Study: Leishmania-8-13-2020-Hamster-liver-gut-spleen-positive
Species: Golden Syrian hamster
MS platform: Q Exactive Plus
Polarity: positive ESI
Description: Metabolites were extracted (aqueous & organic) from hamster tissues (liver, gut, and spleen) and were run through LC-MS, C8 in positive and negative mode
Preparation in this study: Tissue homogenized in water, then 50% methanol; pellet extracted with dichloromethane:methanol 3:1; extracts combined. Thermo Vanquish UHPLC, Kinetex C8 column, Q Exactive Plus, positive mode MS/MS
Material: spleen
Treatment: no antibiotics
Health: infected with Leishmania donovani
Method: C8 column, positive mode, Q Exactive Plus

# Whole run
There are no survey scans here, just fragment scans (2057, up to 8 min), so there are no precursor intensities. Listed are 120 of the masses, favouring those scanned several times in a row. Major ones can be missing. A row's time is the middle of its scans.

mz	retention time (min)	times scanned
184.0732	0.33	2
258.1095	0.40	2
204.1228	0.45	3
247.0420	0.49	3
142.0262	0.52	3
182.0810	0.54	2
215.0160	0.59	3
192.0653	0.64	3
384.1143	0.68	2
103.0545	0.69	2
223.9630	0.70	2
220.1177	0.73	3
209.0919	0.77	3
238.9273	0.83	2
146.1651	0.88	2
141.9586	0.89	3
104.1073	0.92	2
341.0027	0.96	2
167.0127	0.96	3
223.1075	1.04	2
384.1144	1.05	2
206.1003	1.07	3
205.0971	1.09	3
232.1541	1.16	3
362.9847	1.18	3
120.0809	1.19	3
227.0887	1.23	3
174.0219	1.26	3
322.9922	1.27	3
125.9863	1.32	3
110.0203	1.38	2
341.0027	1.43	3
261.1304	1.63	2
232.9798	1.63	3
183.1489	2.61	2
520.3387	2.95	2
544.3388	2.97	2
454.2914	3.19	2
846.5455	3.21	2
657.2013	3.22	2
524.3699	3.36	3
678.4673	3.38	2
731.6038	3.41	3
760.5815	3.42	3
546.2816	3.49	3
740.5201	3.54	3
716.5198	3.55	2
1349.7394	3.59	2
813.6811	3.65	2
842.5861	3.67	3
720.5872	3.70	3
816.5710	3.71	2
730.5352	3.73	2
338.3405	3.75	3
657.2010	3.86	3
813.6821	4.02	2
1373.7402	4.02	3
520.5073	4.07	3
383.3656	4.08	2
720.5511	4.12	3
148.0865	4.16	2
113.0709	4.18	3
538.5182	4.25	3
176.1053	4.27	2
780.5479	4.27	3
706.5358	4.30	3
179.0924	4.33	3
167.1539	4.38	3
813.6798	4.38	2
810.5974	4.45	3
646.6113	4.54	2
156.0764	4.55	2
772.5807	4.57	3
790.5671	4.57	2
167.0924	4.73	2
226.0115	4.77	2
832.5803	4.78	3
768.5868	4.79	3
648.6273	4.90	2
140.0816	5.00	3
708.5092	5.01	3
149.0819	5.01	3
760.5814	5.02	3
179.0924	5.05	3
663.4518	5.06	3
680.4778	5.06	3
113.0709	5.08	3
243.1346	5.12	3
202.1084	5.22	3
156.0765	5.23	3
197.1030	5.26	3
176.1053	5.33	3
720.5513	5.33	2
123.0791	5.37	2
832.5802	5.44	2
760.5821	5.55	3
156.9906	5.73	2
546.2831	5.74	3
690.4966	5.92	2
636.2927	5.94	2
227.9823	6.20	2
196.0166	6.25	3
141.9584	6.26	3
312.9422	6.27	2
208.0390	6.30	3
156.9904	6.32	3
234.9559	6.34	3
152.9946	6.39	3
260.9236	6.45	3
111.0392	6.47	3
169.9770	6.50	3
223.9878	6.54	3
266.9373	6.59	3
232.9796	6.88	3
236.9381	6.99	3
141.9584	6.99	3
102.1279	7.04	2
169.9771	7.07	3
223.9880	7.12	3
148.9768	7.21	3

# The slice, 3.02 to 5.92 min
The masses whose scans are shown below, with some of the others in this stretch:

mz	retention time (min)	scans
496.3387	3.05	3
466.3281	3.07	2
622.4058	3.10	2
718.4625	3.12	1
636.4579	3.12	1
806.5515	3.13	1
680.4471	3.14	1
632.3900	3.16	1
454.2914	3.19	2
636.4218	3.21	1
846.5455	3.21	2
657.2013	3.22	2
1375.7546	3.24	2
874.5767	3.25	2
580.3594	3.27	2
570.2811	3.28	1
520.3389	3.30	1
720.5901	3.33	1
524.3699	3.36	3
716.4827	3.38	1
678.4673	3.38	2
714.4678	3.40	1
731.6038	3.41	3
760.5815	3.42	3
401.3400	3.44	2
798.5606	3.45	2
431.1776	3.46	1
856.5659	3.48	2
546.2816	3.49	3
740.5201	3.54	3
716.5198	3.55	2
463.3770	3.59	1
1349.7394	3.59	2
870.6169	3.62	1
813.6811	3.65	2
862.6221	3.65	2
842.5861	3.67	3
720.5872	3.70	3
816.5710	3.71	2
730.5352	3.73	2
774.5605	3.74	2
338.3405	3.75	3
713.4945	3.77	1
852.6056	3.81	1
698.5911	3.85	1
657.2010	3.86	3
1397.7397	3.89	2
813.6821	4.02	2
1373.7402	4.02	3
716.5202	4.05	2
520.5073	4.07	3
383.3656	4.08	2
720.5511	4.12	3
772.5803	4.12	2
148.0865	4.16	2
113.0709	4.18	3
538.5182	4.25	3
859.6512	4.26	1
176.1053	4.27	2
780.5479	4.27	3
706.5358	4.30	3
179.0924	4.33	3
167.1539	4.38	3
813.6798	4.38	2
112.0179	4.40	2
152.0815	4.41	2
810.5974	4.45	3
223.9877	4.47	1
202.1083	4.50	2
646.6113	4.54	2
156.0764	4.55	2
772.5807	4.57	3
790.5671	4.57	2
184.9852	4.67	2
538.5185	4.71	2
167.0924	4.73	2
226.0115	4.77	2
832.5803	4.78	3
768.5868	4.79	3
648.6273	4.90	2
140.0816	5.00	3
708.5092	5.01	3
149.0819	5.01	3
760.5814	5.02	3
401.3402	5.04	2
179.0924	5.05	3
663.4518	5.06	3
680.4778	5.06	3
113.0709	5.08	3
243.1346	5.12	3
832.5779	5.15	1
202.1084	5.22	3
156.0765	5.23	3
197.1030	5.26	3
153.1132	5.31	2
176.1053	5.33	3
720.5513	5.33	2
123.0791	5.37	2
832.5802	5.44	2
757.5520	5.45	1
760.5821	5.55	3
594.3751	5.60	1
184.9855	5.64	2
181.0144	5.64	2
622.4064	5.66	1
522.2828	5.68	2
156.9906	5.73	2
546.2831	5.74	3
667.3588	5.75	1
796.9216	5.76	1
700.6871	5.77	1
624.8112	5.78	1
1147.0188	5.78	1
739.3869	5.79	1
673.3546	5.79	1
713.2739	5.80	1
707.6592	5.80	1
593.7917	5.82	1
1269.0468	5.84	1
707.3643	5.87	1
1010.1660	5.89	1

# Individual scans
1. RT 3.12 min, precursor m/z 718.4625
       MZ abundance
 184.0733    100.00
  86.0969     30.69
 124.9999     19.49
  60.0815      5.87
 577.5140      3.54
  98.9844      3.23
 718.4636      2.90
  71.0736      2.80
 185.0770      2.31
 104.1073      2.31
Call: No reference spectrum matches. No confident formula. Small ions: 86.0969 C5H12N+, 60.0815 C3H10N+.

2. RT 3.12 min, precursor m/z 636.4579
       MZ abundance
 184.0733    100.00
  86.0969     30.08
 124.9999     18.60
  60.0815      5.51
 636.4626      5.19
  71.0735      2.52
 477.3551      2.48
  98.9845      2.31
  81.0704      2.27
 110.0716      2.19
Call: [M+H]+ of PC 25:0, C33H66NO8P (rule-based lipid annotation).
Peak assignments:
  60.0815: C3H10N+
  86.0969: C5H12N+
  124.9999: C2H6O4P+
  184.0733: C5H15NO4P+
  636.4626: C33H67NO8P+ precursor

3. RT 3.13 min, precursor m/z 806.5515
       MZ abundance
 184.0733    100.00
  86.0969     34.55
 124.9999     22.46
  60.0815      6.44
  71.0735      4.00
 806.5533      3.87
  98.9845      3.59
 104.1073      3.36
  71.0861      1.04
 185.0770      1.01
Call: Composition C42H81NO11P+; not identified further. (p = 0.96). Class: Glycerophospholipids.
Peak assignments:
  60.0815: C3H10N+
  86.0969: C5H12N+
  124.9999: C2H6O4P+
  184.0733: C5H15NO4P+
  806.5533: C42H81NO11P+ precursor

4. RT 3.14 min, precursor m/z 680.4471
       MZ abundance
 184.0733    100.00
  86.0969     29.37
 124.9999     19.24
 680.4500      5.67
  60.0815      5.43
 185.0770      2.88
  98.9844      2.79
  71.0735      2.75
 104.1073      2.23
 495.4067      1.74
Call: Composition C34H67NO10P+; not identified further. (p = 0.99). Class: Glycerophospholipids.
Peak assignments:
  60.0815: C3H10N+
  86.0969: C5H12N+
  124.9999: C2H6O4P+
  184.0733: C5H15NO4P+
  680.4500: C34H67NO10P+ precursor

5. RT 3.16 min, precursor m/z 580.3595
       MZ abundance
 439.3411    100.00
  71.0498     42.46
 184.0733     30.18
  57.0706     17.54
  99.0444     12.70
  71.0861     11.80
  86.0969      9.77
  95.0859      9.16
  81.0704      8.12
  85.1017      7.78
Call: Composition C28H55NO9P+; not identified further. (p = 0.93). Class: Glycerophospholipids.
Peak assignments:
  57.0706: C4H9+
  71.0498: C4H7O+
  71.0861: C5H11+
  81.0704: C6H9+
  85.1017: C6H13+
  86.0969: C5H12N+
  95.0859: C7H11+
  99.0444: C5H7O2+
  184.0733: C5H15NO4P+
  439.3411: C26H47O5+

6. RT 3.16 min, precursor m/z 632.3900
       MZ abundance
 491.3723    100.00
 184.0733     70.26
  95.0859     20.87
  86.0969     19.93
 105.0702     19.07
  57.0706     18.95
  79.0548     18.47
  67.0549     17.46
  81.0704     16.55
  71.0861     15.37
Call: Tentative composition C32H59NO9P+. (p = 0.76).
Peak assignments:
  57.0706: C4H9+
  67.0549: C5H7+
  71.0861: C5H11+
  79.0548: C6H7+
  81.0704: C6H9+
  86.0969: C5H12N+
  95.0859: C7H11+
  105.0702: C8H9+
  184.0733: C5H15NO4P+
  491.3723: C30H51O5+

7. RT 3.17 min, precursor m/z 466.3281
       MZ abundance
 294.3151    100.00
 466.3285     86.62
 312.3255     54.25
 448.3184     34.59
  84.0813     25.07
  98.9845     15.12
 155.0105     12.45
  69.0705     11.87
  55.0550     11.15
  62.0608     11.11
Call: C23H49NO6P+; most likely C23H48NO6P as [M+H]+. No structure assigned. (p = 0.96). Class: Glycerophospholipids.
Peak assignments:
  55.0550: C4H7+
  62.0608: C2H8NO+
  69.0705: C5H9+
  84.0813: C5H10N+
  98.9845: H4O4P+
  155.0105: C3H8O5P+
  294.3151: C20H40N+
  312.3255: C20H42NO+
  448.3184: C23H47NO5P+
  466.3285: C23H49NO6P+ precursor

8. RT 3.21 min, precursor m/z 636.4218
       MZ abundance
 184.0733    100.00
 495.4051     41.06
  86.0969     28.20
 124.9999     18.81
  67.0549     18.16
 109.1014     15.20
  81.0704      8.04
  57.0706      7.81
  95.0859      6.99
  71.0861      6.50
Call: Composition C32H63NO9P+; not identified further. (p = 0.98). Class: Glycerophospholipids.
Peak assignments:
  57.0706: C4H9+
  67.0549: C5H7+
  71.0861: C5H11+
  81.0704: C6H9+
  86.0969: C5H12N+
  95.0859: C7H11+
  109.1014: C8H13+
  124.9999: C2H6O4P+
  184.0733: C5H15NO4P+
  495.4051: C30H55O5+

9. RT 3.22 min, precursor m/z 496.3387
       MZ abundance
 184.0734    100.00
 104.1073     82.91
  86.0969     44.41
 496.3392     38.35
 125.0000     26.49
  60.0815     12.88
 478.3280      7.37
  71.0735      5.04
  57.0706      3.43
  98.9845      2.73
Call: Fragments are those of a lysophosphatidylcholine. Mass fits LPC 16:0, C24H50NO7P, as [M+H]+. Branching and the place of the chain on the backbone are not determined.
Peak assignments:
  60.0815: C3H10N+
  86.0969: C5H12N+
  104.1073: C5H14NO+
  125.0000: C2H6O4P+
  184.0734: C5H15NO4P+
  478.3280: C24H49NO6P+
  496.3392: C24H51NO7P+ precursor

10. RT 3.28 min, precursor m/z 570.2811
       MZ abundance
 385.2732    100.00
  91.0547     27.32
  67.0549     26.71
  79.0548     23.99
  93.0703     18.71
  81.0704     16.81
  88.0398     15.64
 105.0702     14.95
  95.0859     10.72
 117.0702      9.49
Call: Level 3: C28H44NO9P | [M+H]+ | LPS 22:6 or isomer.
Peak assignments:
  91.0547: C7H7+
  93.0703: C7H9+
  95.0859: C7H11+
  105.0702: C8H9+
  117.0702: C9H9+

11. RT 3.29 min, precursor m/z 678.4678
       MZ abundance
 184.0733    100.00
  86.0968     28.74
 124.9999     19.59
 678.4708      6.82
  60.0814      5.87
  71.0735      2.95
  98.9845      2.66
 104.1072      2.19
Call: Composition C35H69NO9P+; not identified further. (p = 0.98). Class: Glycerophospholipids.
Peak assignments:
  60.0814: C3H10N+
  86.0968: C5H12N+
  124.9999: C2H6O4P+
  184.0733: C5H15NO4P+
  678.4708: C35H69NO9P+ precursor

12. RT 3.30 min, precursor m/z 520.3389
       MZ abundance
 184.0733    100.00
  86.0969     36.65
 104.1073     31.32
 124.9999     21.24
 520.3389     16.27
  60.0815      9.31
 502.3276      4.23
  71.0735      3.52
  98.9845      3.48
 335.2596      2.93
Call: Level 3: LPC 18:2 | C26H50NO7P | [M+H]+. The chain is known only by its carbons and double bonds.
Peak assignments:
  60.0815: C3H10N+
  86.0969: C5H12N+
  104.1073: C5H14NO+
  124.9999: C2H6O4P+
  184.0733: C5H15NO4P+
  502.3276: C26H49NO6P+
  520.3389: C26H51NO7P+ precursor

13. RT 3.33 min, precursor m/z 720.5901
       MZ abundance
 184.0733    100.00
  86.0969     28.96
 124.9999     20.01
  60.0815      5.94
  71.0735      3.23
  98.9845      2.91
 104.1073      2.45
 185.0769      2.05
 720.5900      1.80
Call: [M+H]+ of PC O-32:0, C40H82NO7P (rule-based lipid annotation).
Peak assignments:
  60.0815: C3H10N+
  86.0969: C5H12N+
  124.9999: C2H6O4P+
  184.0733: C5H15NO4P+
  720.5900: C40H83NO7P+ precursor

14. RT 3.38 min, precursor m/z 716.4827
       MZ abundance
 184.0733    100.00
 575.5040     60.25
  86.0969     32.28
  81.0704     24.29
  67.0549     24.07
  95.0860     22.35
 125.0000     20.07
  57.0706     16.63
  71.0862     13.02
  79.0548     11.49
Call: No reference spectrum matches. Candidate ion formulas, none certain: C38H71NO9P+, score 0.30. Small ions: 95.0860 C7H11+, 86.0969 C5H12N+, 81.0704 C6H9+, 79.0548 C6H7+, 71.0862 C5H11+, 67.0549 C5H7+, 57.0706 C4H9+.

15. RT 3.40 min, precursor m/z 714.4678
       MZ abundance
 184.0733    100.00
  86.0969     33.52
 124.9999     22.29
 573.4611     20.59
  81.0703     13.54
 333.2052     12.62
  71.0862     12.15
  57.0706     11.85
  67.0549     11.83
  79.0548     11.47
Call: Tentative composition C36H70NNaO9P+. This ion alone may not settle the call. (p = 0.53).
Peak assignments:
  57.0706: C4H9+
  67.0549: C5H7+
  71.0862: C5H11+
  79.0548: C6H7+
  81.0703: C6H9+
  86.0969: C5H12N+

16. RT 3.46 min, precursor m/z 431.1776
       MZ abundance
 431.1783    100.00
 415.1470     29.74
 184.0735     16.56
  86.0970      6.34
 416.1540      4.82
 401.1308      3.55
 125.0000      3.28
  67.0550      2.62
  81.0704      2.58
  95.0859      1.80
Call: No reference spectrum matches. Candidate ion formulas, none certain: C20H28N2NaO7+, score 0.12. Small ions: 95.0859 C7H11+, 86.0970 C5H12N+, 81.0704 C6H9+, 67.0550 C5H7+.

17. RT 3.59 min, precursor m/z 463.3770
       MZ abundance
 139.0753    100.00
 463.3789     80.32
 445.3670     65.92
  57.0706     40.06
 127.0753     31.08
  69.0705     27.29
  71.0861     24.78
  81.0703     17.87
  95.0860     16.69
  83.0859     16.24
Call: Composition C29H51O4+; not identified further. (p = 0.98).
Peak assignments:
  57.0706: C4H9+
  69.0705: C5H9+
  71.0861: C5H11+
  81.0703: C6H9+
  83.0859: C6H11+
  95.0860: C7H11+
  127.0753: C7H11O2+
  139.0753: C8H11O2+
  445.3670: C29H49O3+
  463.3789: C29H51O4+ precursor

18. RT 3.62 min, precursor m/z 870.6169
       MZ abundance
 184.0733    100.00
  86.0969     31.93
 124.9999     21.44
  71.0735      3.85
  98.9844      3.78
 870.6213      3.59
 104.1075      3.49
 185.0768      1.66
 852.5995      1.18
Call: Probably PC 40:4;O2, C48H88NO10P, as [M+H]+. (p = 0.88).
Peak assignments:
  86.0969: C5H12N+
  124.9999: C2H6O4P+
  184.0733: C5H15NO4P+
  870.6213: C48H89NO10P+ precursor

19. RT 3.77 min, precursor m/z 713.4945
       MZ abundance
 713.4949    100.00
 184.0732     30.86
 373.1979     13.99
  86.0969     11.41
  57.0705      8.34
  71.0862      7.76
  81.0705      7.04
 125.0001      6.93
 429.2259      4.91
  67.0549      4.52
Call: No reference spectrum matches. No confident formula. Small ions: 86.0969 C5H12N+, 81.0705 C6H9+, 71.0862 C5H11+, 67.0549 C5H7+, 57.0705 C4H9+.

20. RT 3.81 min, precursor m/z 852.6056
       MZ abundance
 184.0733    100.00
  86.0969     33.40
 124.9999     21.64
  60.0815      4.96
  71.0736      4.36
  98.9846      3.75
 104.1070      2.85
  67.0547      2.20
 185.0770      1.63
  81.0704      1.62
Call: Probably PC 40:5;O, C48H86NO9P, as [M+H]+. (p = 0.73).
Peak assignments:
  60.0815: C3H10N+
  86.0969: C5H12N+
  124.9999: C2H6O4P+
  184.0733: C5H15NO4P+

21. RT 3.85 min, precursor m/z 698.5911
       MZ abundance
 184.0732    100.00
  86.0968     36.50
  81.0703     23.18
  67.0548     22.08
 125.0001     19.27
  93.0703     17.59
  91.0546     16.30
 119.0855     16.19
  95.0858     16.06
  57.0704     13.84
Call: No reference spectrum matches. No confident formula. Small ions: 119.0855 C9H11+, 95.0858 C7H11+, 93.0703 C7H9+, 91.0546 C7H7+, 86.0968 C5H12N+, 81.0703 C6H9+, 67.0548 C5H7+, 57.0704 C4H9+.

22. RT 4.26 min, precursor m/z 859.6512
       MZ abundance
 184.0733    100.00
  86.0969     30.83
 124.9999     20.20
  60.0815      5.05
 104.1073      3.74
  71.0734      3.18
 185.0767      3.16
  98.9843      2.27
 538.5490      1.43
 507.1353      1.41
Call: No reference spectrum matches. No confident formula. Small ions: 86.0969 C5H12N+, 60.0815 C3H10N+.

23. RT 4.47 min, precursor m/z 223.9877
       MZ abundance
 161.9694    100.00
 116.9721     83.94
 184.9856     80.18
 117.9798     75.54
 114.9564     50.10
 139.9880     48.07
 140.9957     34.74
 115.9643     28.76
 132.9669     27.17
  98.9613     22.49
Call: Likely inorganic or metal-containing ion. (p = 0.80)

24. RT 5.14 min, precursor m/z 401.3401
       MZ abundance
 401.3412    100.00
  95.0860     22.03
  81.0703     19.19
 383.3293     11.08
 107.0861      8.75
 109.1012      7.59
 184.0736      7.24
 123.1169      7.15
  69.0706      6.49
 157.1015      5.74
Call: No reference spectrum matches. No confident formula. Small ions: 157.1015 C12H13+, 123.1169 C9H15+, 109.1012 C8H13+, 107.0861 C8H11+, 95.0860 C7H11+, 81.0703 C6H9+, 69.0706 C5H9+.

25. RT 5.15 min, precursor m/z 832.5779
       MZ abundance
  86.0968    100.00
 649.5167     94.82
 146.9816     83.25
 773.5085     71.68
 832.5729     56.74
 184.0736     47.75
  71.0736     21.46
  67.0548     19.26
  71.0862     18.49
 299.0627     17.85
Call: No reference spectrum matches. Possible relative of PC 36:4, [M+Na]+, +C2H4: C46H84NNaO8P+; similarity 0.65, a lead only. No confident formula. Neutral losses: C3H9N to 773.5085. Small ions: 86.0968 C5H12N+, 71.0862 C5H11+, 67.0548 C5H7+.

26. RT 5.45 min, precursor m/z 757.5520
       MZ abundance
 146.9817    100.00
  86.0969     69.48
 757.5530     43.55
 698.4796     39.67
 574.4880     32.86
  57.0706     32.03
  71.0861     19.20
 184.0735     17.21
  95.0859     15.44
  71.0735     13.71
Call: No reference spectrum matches. No confident formula. Neutral losses: C3H9N to 698.4796. Small ions: 95.0859 C7H11+, 86.0969 C5H12N+, 71.0861 C5H11+, 57.0706 C4H9+.

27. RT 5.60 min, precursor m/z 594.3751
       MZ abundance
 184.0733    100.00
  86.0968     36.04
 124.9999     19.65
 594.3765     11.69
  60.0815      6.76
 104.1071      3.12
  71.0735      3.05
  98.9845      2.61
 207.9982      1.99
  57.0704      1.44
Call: Probably PC 21:1;O, C29H57NO9P, as [M]+. (p = 0.85).
Peak assignments:
  60.0815: C3H10N+
  86.0968: C5H12N+
  124.9999: C2H6O4P+
  184.0733: C5H15NO4P+
  594.3765: C29H57NO9P+ precursor

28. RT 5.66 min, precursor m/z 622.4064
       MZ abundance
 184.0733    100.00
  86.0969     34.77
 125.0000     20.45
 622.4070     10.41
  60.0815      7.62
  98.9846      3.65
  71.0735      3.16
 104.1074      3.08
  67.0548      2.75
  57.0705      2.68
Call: Probably PC 23:1;O, C31H60NO9P, as [M+H]+. (p = 0.80).
Peak assignments:
  60.0815: C3H10N+
  86.0969: C5H12N+
  125.0000: C2H6O4P+
  184.0733: C5H15NO4P+
  622.4070: C31H61NO9P+ precursor

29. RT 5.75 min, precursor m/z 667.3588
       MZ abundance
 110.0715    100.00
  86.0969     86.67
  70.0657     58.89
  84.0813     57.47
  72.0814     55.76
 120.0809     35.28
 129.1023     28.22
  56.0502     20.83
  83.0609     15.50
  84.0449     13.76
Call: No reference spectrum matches. No confident formula. Small ions: 120.0809 C8H10N+, 86.0969 C5H12N+, 84.0813 C5H10N+, 84.0449 C4H6NO+, 83.0609 C4H7N2+, 72.0814 C4H10N+, 70.0657 C4H8N+, 56.0502 C3H6N+.

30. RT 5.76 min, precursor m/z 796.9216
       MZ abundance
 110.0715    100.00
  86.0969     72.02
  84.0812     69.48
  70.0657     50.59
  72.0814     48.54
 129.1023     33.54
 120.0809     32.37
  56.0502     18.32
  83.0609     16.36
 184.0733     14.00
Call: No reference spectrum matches. No confident formula. Small ions: 120.0809 C8H10N+, 86.0969 C5H12N+, 84.0812 C5H10N+, 83.0609 C4H7N2+, 72.0814 C4H10N+, 70.0657 C4H8N+, 56.0502 C3H6N+.

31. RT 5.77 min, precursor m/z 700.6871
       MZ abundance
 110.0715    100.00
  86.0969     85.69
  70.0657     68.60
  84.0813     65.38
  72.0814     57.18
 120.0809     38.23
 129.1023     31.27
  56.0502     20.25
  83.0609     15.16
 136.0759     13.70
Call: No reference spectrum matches. No confident formula. Small ions: 120.0809 C8H10N+, 86.0969 C5H12N+, 84.0813 C5H10N+, 83.0609 C4H7N2+, 72.0814 C4H10N+, 70.0657 C4H8N+, 56.0502 C3H6N+.

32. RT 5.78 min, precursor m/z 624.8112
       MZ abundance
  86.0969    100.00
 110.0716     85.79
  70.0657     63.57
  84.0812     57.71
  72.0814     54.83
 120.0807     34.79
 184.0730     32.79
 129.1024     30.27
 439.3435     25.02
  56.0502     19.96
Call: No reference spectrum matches. No confident formula. Small ions: 120.0807 C8H10N+, 86.0969 C5H12N+, 84.0812 C5H10N+, 72.0814 C4H10N+, 70.0657 C4H8N+, 56.0502 C3H6N+.

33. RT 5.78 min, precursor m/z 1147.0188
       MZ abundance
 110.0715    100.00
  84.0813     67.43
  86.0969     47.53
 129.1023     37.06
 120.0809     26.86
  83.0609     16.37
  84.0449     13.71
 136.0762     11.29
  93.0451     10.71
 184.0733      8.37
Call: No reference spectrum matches. No confident formula. Small ions: 120.0809 C8H10N+, 93.0451 C5H5N2+, 86.0969 C5H12N+, 84.0813 C5H10N+, 84.0449 C4H6NO+, 83.0609 C4H7N2+.

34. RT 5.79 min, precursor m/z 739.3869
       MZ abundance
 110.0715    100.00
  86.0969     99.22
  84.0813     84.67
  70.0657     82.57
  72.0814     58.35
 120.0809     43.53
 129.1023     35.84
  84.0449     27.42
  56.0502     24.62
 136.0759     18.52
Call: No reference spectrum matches. No confident formula. Small ions: 120.0809 C8H10N+, 86.0969 C5H12N+, 84.0813 C5H10N+, 84.0449 C4H6NO+, 72.0814 C4H10N+, 70.0657 C4H8N+, 56.0502 C3H6N+.

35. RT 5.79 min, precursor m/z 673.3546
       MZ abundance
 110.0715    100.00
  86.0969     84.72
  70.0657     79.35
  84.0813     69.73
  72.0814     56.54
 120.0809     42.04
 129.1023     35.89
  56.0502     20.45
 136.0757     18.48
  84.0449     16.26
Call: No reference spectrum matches. No confident formula. Small ions: 120.0809 C8H10N+, 86.0969 C5H12N+, 84.0813 C5H10N+, 84.0449 C4H6NO+, 72.0814 C4H10N+, 70.0657 C4H8N+, 56.0502 C3H6N+.

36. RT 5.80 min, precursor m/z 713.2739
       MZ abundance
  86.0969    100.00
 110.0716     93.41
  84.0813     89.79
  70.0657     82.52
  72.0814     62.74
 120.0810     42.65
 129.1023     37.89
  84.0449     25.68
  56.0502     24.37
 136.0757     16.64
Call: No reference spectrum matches. No confident formula. Small ions: 120.0810 C8H10N+, 86.0969 C5H12N+, 84.0813 C5H10N+, 84.0449 C4H6NO+, 72.0814 C4H10N+, 70.0657 C4H8N+, 56.0502 C3H6N+.

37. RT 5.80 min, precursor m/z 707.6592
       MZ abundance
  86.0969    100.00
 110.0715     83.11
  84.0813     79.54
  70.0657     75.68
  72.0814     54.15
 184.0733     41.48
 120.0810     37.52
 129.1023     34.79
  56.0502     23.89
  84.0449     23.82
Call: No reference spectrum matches. No confident formula. Small ions: 120.0810 C8H10N+, 86.0969 C5H12N+, 84.0813 C5H10N+, 84.0449 C4H6NO+, 72.0814 C4H10N+, 70.0657 C4H8N+, 56.0502 C3H6N+.

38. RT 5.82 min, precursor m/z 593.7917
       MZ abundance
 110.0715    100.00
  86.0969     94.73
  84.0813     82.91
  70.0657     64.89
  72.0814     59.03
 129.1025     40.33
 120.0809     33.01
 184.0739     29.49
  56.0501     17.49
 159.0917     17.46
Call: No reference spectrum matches. No confident formula. Small ions: 159.0917 C10H11N2+, 120.0809 C8H10N+, 86.0969 C5H12N+, 84.0813 C5H10N+, 72.0814 C4H10N+, 70.0657 C4H8N+, 56.0501 C3H6N+.

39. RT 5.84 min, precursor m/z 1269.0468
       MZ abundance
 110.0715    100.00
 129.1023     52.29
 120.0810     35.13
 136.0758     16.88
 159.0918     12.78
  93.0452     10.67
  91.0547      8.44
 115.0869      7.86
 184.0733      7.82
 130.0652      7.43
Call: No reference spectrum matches. No confident formula. Small ions: 159.0918 C10H11N2+, 130.0652 C9H8N+, 120.0810 C8H10N+, 115.0869 C5H11N2O+, 93.0452 C5H5N2+, 91.0547 C7H7+.

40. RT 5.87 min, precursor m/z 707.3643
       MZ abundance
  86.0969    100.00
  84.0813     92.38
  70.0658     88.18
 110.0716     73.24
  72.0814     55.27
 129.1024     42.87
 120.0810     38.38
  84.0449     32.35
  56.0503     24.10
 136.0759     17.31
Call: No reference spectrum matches. No confident formula. Small ions: 120.0810 C8H10N+, 86.0969 C5H12N+, 84.0813 C5H10N+, 84.0449 C4H6NO+, 72.0814 C4H10N+, 70.0658 C4H8N+, 56.0503 C3H6N+.

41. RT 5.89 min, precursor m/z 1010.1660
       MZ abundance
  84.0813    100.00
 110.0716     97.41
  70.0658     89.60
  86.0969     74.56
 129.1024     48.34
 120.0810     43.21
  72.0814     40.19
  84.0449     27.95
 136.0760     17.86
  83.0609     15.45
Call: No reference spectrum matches. No confident formula. Small ions: 120.0810 C8H10N+, 86.0969 C5H12N+, 84.0813 C5H10N+, 84.0449 C4H6NO+, 83.0609 C4H7N2+, 72.0814 C4H10N+, 70.0658 C4H8N+.

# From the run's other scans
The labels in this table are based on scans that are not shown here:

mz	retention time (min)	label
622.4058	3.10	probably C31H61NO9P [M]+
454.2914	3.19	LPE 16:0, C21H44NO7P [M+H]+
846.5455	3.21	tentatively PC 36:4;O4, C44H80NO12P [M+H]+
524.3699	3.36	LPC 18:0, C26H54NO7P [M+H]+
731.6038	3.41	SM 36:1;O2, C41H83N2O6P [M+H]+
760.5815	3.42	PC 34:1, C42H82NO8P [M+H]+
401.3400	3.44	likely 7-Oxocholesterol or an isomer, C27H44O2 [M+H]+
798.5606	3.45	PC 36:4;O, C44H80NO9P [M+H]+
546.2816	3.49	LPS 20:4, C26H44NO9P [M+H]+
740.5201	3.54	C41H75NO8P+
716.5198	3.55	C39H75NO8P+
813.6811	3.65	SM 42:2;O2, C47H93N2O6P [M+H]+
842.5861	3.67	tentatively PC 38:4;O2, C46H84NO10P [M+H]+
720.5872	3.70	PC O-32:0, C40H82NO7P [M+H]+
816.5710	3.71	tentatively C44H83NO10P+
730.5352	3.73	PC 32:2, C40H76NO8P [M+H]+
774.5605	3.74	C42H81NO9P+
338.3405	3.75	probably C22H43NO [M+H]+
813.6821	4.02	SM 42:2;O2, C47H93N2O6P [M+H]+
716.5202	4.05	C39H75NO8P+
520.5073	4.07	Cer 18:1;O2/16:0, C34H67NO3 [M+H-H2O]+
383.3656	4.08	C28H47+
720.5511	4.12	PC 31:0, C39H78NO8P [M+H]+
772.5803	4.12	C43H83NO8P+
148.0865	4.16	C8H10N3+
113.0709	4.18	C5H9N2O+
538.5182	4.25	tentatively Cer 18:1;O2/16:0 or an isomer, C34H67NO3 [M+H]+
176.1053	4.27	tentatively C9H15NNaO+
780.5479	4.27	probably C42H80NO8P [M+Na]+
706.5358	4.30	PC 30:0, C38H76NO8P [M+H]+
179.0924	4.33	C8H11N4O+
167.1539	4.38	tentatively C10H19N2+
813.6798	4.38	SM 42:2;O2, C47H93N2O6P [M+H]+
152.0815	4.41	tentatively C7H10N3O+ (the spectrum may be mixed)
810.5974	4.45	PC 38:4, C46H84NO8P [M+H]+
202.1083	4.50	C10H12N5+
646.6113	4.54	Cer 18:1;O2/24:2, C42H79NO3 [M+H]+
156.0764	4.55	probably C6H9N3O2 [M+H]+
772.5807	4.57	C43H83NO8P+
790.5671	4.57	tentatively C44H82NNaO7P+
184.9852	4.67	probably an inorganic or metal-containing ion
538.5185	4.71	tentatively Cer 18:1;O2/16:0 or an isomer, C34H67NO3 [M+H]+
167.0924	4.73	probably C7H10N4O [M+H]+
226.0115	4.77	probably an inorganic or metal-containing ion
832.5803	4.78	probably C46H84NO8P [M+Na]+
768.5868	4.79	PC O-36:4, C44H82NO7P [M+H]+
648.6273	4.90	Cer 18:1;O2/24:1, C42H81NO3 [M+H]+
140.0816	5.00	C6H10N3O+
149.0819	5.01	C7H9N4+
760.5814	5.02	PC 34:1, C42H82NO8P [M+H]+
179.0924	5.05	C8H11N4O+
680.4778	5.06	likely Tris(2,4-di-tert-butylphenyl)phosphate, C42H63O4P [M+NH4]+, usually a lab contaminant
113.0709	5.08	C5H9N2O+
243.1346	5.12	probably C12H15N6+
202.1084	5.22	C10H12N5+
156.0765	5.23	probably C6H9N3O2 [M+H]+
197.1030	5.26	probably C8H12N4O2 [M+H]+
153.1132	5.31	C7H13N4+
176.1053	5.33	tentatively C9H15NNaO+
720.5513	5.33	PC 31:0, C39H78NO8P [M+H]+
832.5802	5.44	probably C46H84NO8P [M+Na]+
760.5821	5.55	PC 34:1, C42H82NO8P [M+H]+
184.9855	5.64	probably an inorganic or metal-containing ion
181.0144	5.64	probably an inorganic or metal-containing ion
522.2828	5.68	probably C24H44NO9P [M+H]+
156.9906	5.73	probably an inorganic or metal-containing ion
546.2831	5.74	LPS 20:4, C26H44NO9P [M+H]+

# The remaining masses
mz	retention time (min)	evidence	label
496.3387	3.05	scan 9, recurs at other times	LPC 16:0, C24H50NO7P [M+H]+ (perhaps background, or a peak's tail)
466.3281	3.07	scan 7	probably C23H48NO6P [M+H]+
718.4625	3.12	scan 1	no label
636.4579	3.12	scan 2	PC 25:0, C33H66NO8P [M+H]+
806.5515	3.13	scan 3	C42H81NO11P+
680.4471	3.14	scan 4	C34H67NO10P+
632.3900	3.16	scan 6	tentatively C32H59NO9P+
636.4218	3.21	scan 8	C32H63NO9P+
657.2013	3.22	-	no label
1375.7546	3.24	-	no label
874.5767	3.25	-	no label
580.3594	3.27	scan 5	C28H55NO9P+
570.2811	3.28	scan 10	tentatively LPS 22:6 or an isomer, C28H44NO9P [M+H]+
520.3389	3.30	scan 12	LPC 18:2, C26H50NO7P [M+H]+
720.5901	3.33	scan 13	PC O-32:0, C40H82NO7P [M+H]+
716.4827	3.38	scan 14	no label
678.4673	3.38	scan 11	C35H69NO9P+
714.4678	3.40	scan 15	tentatively C36H70NNaO9P+
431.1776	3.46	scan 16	no label
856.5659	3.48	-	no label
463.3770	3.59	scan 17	C29H51O4+
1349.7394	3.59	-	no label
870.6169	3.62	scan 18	likely PC 40:4;O2, C48H88NO10P [M+H]+
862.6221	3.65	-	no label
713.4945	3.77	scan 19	no label
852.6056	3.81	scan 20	likely PC 40:5;O, C48H86NO9P [M+H]+
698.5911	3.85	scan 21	no label
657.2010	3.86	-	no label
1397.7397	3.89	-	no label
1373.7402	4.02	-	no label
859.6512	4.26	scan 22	no label
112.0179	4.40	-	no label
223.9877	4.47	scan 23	probably an inorganic or metal-containing ion
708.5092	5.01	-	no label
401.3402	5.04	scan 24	no label
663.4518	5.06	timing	probably [M+H]+ of the molecule that gives 680.4778 (likely Tris(2,4-di-tert-butylphenyl)phosphate), usually a lab contaminant
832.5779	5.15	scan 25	no label
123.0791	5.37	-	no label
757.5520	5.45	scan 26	no label
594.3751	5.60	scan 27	likely PC 21:1;O, C29H57NO9P [M]+
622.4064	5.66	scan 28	likely PC 23:1;O, C31H60NO9P [M+H]+
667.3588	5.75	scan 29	no label
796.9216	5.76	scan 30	no label
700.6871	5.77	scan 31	no label
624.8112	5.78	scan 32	no label
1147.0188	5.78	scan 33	no label
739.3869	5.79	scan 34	no label
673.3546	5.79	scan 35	no label
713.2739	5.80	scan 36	no label
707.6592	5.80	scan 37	no label
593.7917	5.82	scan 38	no label
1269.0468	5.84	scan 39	no label
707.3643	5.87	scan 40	no label
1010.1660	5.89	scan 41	no label

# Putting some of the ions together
- At 5.06 min, 2 masses probably come from one molecule, likely Tris(2,4-di-tert-butylphenyl)phosphate (C42H63O4P), usually a lab contaminant: 680.4778 [M+NH4]+ and 663.4518 [M+H]+.